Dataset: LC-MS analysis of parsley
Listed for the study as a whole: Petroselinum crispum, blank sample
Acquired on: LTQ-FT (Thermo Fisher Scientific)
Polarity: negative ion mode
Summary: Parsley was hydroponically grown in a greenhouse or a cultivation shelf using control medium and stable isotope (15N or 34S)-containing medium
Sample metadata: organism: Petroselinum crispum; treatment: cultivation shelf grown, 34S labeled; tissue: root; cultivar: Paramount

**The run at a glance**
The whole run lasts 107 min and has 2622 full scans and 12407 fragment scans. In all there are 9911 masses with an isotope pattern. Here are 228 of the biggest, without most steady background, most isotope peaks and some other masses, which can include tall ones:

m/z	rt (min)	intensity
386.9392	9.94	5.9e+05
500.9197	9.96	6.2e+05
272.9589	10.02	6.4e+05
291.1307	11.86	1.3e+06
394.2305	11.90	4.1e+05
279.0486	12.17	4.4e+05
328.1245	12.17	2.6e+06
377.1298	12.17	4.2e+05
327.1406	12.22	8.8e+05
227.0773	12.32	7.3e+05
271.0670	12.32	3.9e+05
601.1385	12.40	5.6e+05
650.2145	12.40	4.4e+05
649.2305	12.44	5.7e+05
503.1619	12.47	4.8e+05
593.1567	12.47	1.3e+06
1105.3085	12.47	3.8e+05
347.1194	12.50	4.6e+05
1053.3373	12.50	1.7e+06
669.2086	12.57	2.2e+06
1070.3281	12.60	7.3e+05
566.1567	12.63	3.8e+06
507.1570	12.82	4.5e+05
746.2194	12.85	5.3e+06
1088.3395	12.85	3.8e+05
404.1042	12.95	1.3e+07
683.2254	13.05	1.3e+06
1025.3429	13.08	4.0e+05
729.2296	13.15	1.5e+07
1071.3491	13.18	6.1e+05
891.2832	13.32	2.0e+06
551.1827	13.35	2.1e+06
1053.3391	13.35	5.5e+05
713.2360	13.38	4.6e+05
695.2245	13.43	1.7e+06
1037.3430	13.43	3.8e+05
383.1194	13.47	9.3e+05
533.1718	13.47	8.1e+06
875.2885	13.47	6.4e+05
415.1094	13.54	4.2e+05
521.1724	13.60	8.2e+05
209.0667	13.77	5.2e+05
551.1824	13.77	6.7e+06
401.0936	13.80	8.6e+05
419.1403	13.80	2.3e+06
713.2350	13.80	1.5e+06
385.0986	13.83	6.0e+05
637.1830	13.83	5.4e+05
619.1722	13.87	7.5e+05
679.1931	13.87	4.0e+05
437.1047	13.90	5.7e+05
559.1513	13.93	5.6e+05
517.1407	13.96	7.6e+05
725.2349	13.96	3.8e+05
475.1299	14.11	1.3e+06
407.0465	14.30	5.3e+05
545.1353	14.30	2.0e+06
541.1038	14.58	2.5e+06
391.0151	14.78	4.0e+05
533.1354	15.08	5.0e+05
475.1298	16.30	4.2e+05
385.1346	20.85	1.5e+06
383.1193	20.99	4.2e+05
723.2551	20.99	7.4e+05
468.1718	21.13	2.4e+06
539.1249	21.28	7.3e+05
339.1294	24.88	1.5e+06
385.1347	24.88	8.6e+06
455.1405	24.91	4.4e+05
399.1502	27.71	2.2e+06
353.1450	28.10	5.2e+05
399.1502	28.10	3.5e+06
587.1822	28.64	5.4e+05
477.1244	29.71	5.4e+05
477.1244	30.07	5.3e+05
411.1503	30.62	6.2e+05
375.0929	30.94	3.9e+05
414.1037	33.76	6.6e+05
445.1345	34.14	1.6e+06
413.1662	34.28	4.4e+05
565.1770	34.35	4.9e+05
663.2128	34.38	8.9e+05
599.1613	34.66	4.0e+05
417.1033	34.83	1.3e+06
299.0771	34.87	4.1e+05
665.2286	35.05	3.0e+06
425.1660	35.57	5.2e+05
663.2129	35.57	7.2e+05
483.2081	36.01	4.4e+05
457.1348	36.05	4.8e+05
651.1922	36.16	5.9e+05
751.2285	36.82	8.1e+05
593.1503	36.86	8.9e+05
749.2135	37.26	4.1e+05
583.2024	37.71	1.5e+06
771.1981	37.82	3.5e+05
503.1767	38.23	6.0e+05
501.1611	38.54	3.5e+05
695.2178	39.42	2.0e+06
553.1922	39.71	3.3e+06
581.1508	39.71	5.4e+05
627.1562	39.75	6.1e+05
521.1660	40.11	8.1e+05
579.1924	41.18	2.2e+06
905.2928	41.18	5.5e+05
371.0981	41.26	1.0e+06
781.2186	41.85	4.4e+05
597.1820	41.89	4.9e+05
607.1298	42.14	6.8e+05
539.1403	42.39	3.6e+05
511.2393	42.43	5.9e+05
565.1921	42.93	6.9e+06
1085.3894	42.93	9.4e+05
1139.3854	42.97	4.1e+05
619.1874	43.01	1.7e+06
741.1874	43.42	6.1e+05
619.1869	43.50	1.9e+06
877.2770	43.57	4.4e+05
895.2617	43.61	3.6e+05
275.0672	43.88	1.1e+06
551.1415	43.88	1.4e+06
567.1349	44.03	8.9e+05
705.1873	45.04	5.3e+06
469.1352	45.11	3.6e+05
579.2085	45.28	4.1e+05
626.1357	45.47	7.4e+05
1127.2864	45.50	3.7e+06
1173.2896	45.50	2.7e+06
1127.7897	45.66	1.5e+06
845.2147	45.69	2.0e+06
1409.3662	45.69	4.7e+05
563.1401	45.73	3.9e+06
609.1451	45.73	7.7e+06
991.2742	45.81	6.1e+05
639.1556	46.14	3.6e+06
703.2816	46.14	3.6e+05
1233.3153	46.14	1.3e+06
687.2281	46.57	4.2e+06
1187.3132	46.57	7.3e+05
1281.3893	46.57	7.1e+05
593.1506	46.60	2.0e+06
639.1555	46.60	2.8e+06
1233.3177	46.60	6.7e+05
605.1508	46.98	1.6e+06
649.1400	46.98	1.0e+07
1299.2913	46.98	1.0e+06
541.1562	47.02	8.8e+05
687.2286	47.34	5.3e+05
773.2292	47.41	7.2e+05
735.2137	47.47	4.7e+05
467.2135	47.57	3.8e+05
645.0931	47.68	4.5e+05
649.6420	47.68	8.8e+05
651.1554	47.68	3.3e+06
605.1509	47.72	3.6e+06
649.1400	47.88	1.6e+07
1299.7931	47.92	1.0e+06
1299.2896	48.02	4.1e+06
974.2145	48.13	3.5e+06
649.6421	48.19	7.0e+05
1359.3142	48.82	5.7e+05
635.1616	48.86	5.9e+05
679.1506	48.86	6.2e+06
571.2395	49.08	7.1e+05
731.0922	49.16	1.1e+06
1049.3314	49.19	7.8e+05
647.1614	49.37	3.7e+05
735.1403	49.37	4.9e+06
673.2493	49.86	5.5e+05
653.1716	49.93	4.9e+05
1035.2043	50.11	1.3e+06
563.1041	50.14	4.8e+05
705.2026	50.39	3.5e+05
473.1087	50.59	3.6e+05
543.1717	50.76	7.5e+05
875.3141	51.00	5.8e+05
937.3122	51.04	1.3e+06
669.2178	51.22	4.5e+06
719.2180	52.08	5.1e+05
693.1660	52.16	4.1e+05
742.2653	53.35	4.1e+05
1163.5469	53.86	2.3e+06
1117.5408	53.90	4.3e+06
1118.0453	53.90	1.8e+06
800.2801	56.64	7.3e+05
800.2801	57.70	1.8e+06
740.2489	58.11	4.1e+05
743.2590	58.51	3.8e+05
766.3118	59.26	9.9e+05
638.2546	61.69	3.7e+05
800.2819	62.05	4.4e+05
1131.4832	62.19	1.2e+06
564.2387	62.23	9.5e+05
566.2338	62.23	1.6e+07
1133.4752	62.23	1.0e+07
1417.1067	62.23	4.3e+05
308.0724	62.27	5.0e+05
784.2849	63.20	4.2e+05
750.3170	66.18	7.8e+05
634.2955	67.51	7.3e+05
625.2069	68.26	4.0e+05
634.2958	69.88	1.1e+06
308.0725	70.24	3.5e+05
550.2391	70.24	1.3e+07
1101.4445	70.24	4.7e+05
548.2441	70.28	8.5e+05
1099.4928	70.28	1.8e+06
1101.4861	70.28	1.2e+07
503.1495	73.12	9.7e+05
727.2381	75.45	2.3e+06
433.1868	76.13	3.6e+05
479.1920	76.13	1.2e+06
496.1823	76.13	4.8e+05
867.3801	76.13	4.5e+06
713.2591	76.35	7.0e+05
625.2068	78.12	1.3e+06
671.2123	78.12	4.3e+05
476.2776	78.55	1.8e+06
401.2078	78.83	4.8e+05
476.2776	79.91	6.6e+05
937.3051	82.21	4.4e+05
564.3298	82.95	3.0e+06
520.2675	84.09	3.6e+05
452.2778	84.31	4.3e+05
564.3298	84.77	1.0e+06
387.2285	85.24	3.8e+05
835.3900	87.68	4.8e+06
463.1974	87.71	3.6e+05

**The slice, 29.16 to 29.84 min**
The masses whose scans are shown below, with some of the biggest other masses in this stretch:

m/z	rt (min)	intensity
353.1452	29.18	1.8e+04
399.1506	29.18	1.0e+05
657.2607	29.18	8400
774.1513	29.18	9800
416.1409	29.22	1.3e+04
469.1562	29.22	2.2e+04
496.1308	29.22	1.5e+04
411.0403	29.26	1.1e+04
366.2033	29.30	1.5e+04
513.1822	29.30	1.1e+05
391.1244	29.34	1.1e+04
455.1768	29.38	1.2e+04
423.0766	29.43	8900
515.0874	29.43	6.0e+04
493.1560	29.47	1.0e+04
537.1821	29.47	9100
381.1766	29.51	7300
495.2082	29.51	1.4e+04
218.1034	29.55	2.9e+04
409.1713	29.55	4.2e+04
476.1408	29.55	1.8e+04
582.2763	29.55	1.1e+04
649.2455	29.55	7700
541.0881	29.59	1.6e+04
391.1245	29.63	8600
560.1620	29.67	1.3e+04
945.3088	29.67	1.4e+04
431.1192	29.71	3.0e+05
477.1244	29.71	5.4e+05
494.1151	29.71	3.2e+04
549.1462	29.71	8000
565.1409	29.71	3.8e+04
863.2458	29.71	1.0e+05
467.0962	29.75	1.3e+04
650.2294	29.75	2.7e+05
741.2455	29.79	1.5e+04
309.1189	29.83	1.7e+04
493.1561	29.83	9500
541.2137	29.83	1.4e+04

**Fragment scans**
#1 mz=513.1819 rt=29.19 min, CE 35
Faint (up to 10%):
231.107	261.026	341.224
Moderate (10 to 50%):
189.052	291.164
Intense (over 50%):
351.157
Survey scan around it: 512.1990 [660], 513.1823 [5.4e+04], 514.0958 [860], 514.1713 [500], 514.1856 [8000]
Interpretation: Ion formula C20H33O15-; adduct and structure open. This scan alone may not settle the call. Some main peaks are unassigned, so the spectrum may be mixed.

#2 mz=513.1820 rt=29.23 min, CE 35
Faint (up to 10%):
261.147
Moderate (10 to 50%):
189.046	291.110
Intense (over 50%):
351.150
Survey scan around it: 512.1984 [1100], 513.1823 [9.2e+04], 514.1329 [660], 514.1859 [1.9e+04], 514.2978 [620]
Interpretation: Ion formula C20H33O15-; adduct and structure open. This scan alone may not settle the call.

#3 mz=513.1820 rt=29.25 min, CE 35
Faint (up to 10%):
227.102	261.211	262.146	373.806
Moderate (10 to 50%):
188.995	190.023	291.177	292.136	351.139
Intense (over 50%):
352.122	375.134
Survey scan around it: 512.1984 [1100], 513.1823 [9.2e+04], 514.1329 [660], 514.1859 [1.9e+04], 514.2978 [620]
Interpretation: Ion formula C20H33O15-; adduct and structure open. This scan alone may not settle the call.

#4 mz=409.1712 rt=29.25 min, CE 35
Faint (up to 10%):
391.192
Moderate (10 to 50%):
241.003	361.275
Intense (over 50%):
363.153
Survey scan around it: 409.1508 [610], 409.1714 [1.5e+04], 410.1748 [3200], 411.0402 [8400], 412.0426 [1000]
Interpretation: Tentative composition C17H29O11-. This scan alone may not settle the call. Some main peaks are unassigned, so the spectrum may be mixed.

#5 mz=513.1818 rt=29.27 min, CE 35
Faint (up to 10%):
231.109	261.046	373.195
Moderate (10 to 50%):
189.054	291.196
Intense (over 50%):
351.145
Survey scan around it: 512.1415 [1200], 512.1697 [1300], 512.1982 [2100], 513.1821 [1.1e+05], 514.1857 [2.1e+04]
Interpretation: Likely formula C20H34O15 ([M-H]-, ion C20H33O15-). This scan alone may not settle the call.
Peak assignments:
m/z 351.145 C18H23O7-
m/z 261.046 C6H13O11-

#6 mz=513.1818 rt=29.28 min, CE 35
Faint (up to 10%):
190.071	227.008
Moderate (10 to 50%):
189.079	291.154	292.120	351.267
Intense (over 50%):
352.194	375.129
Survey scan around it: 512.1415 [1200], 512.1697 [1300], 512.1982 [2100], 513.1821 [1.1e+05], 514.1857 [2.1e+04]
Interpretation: Ion formula C20H33O15-; adduct and structure open. This scan alone may not settle the call. Some main peaks are unassigned, so the spectrum may be mixed.

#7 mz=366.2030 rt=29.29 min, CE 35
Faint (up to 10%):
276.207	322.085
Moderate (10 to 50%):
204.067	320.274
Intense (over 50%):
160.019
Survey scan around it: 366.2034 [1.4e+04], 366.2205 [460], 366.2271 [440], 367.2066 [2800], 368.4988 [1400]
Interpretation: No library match. Candidate ion formulas, none certain: C18H28N3O5-, score 0.57. If C18H28N3O5-: assigned product ions: 276.207 C16H26N3O-, 204.067 C11H10NO3-.

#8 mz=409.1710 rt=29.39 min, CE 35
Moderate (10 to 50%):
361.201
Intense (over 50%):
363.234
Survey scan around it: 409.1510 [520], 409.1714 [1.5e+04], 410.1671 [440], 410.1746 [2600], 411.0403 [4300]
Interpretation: Ion formula C17H29O11-; adduct and structure open. This scan alone may not settle the call. Some main peaks are unassigned, so the spectrum may be mixed.

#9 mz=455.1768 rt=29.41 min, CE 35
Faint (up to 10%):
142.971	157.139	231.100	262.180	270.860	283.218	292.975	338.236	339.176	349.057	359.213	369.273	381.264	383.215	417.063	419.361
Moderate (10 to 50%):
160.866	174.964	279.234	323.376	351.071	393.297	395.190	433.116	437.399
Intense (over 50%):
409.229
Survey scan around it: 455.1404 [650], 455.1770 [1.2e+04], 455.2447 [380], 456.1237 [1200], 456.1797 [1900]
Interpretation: Tentative composition C18H31O13-. Another ion of the same compound would help confirm this. Some main peaks are unassigned, so the spectrum may be mixed.

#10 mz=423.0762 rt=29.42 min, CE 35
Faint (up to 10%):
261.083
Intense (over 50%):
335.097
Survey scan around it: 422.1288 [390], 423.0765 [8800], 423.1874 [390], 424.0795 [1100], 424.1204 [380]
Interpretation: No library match. Candidate ion formulas, none certain: C20H15N4O5S-, score 0.20.

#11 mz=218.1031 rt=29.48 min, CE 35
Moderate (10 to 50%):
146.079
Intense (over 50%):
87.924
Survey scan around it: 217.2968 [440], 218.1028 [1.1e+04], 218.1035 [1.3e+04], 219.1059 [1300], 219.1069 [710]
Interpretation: Likely formula C9H17NO5 ([M-H]-, ion C9H16NO5-). Some main peaks are unassigned, so the spectrum may be mixed. The spectrum may be mixed.

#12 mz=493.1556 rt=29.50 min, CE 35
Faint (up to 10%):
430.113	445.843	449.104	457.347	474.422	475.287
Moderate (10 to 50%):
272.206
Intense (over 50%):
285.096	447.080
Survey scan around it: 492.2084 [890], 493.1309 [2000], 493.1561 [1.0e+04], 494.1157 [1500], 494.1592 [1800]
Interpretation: Tentative composition C20H29O14-.

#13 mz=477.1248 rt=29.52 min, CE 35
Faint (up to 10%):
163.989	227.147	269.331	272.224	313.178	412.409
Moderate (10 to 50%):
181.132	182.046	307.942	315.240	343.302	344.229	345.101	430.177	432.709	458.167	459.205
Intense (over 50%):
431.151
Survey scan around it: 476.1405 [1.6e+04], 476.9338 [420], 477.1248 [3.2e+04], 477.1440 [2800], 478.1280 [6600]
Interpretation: Tentative composition C19H25O14-. This scan alone may not settle the call. Some main peaks are unassigned, so the spectrum may be mixed.

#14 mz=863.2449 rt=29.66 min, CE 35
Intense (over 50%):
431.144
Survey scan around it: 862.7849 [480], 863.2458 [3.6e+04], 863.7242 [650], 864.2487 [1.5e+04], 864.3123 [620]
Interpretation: Likely formula C18H24O12 ([2M-H]-, ion C36H47O24-). Another ion of the same compound would help confirm this.
Peak assignments:
m/z 431.144 C33H19O-

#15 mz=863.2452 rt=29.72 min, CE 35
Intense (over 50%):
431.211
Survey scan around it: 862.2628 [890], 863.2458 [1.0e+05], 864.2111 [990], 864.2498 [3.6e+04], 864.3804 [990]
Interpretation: Tentative composition C36H47O24-.

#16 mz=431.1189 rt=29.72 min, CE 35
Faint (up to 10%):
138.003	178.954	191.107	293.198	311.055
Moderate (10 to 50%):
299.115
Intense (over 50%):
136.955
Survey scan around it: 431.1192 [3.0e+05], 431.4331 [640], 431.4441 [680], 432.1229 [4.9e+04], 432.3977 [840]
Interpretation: This mass peaks at the same time as that of scan 13, and together they fit one molecule, C18H24O12, as [M+HCOO]- there and [M-H]- here. That would make the ion C18H23O12-.

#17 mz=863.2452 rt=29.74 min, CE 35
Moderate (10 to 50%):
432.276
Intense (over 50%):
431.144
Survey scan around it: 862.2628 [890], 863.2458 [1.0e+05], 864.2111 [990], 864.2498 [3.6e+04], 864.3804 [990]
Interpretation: Likely formula C18H24O12 ([2M-H]-, ion C36H47O24-). Another ion of the same compound would help confirm this.
Peak assignments:
m/z 431.144 C33H19O-

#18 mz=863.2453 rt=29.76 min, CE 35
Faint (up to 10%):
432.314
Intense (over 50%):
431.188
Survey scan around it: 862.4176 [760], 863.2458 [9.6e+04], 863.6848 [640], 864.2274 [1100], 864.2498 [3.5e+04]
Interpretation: Likely formula C18H24O12 ([2M-H]-, ion C36H47O24-). Another ion of the same compound would help confirm this.
Peak assignments:
m/z 431.188 C27H27O5-

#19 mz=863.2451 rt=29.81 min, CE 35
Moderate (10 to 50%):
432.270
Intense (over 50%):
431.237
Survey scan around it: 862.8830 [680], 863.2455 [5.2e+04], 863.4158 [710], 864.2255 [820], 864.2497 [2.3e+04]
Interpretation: Likely formula C18H24O12 ([2M-H]-, ion C36H47O24-). Another ion of the same compound would help confirm this.
Peak assignments:
m/z 431.237 C32H31O-

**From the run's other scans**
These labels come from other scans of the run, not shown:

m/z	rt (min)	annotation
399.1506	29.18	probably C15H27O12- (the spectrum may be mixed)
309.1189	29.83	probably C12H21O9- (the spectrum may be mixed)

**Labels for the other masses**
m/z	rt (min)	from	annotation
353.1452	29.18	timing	probably [M-H]- of the molecule that gives 399.1506 (C14H26O10)
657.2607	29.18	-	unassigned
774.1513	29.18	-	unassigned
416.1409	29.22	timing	probably [M+NO3]- of the molecule that gives 399.1506 (C14H26O10)
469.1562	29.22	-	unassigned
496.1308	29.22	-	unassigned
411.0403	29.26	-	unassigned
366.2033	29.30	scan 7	unassigned
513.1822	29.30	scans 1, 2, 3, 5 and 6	probably C20H34O15 [M-H]-
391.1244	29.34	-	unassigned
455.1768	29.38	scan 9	tentatively C18H31O13- (the spectrum may be mixed)
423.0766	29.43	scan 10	unassigned
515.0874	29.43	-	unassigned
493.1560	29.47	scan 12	tentatively C20H29O14-
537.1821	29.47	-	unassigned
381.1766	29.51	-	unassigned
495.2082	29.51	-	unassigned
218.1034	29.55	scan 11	probably C9H17NO5 [M-H]- (the spectrum may be mixed)
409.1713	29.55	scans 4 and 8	tentatively C17H29O11- (the spectrum may be mixed)
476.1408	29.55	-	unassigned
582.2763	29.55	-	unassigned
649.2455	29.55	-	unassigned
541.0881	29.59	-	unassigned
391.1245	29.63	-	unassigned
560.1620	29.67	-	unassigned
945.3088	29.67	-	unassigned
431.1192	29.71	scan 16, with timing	probably [M-H]- of the molecule that gives 477.1244 (tentatively C18H24O12)
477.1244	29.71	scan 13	tentatively C19H25O14- (the spectrum may be mixed), which with 431.1192, 467.0962 and 494.1151 fits [M+HCOO]- of C18H24O12
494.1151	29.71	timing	probably [M+NO3]- of the molecule that gives 477.1244 (tentatively C18H24O12)
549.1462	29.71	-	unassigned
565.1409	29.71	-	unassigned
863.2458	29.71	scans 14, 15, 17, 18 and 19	probably C18H24O12 [2M-H]-
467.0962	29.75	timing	probably [M+Cl]- of the molecule that gives 477.1244 (tentatively C18H24O12)
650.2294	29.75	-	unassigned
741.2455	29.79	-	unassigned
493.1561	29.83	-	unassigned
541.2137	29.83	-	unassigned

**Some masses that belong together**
- At 29.18 min, 3 masses probably come from one molecule, C14H26O10: 399.1506 [M+HCOO]-, 353.1452 [M-H]- and 416.1409 [M+NO3]-.
- At 29.71 min, 4 masses probably come from one molecule, C18H24O12: 477.1244 [M+HCOO]-, 431.1192 [M-H]-, 467.0962 [M+Cl]- and 494.1151 [M+NO3]-.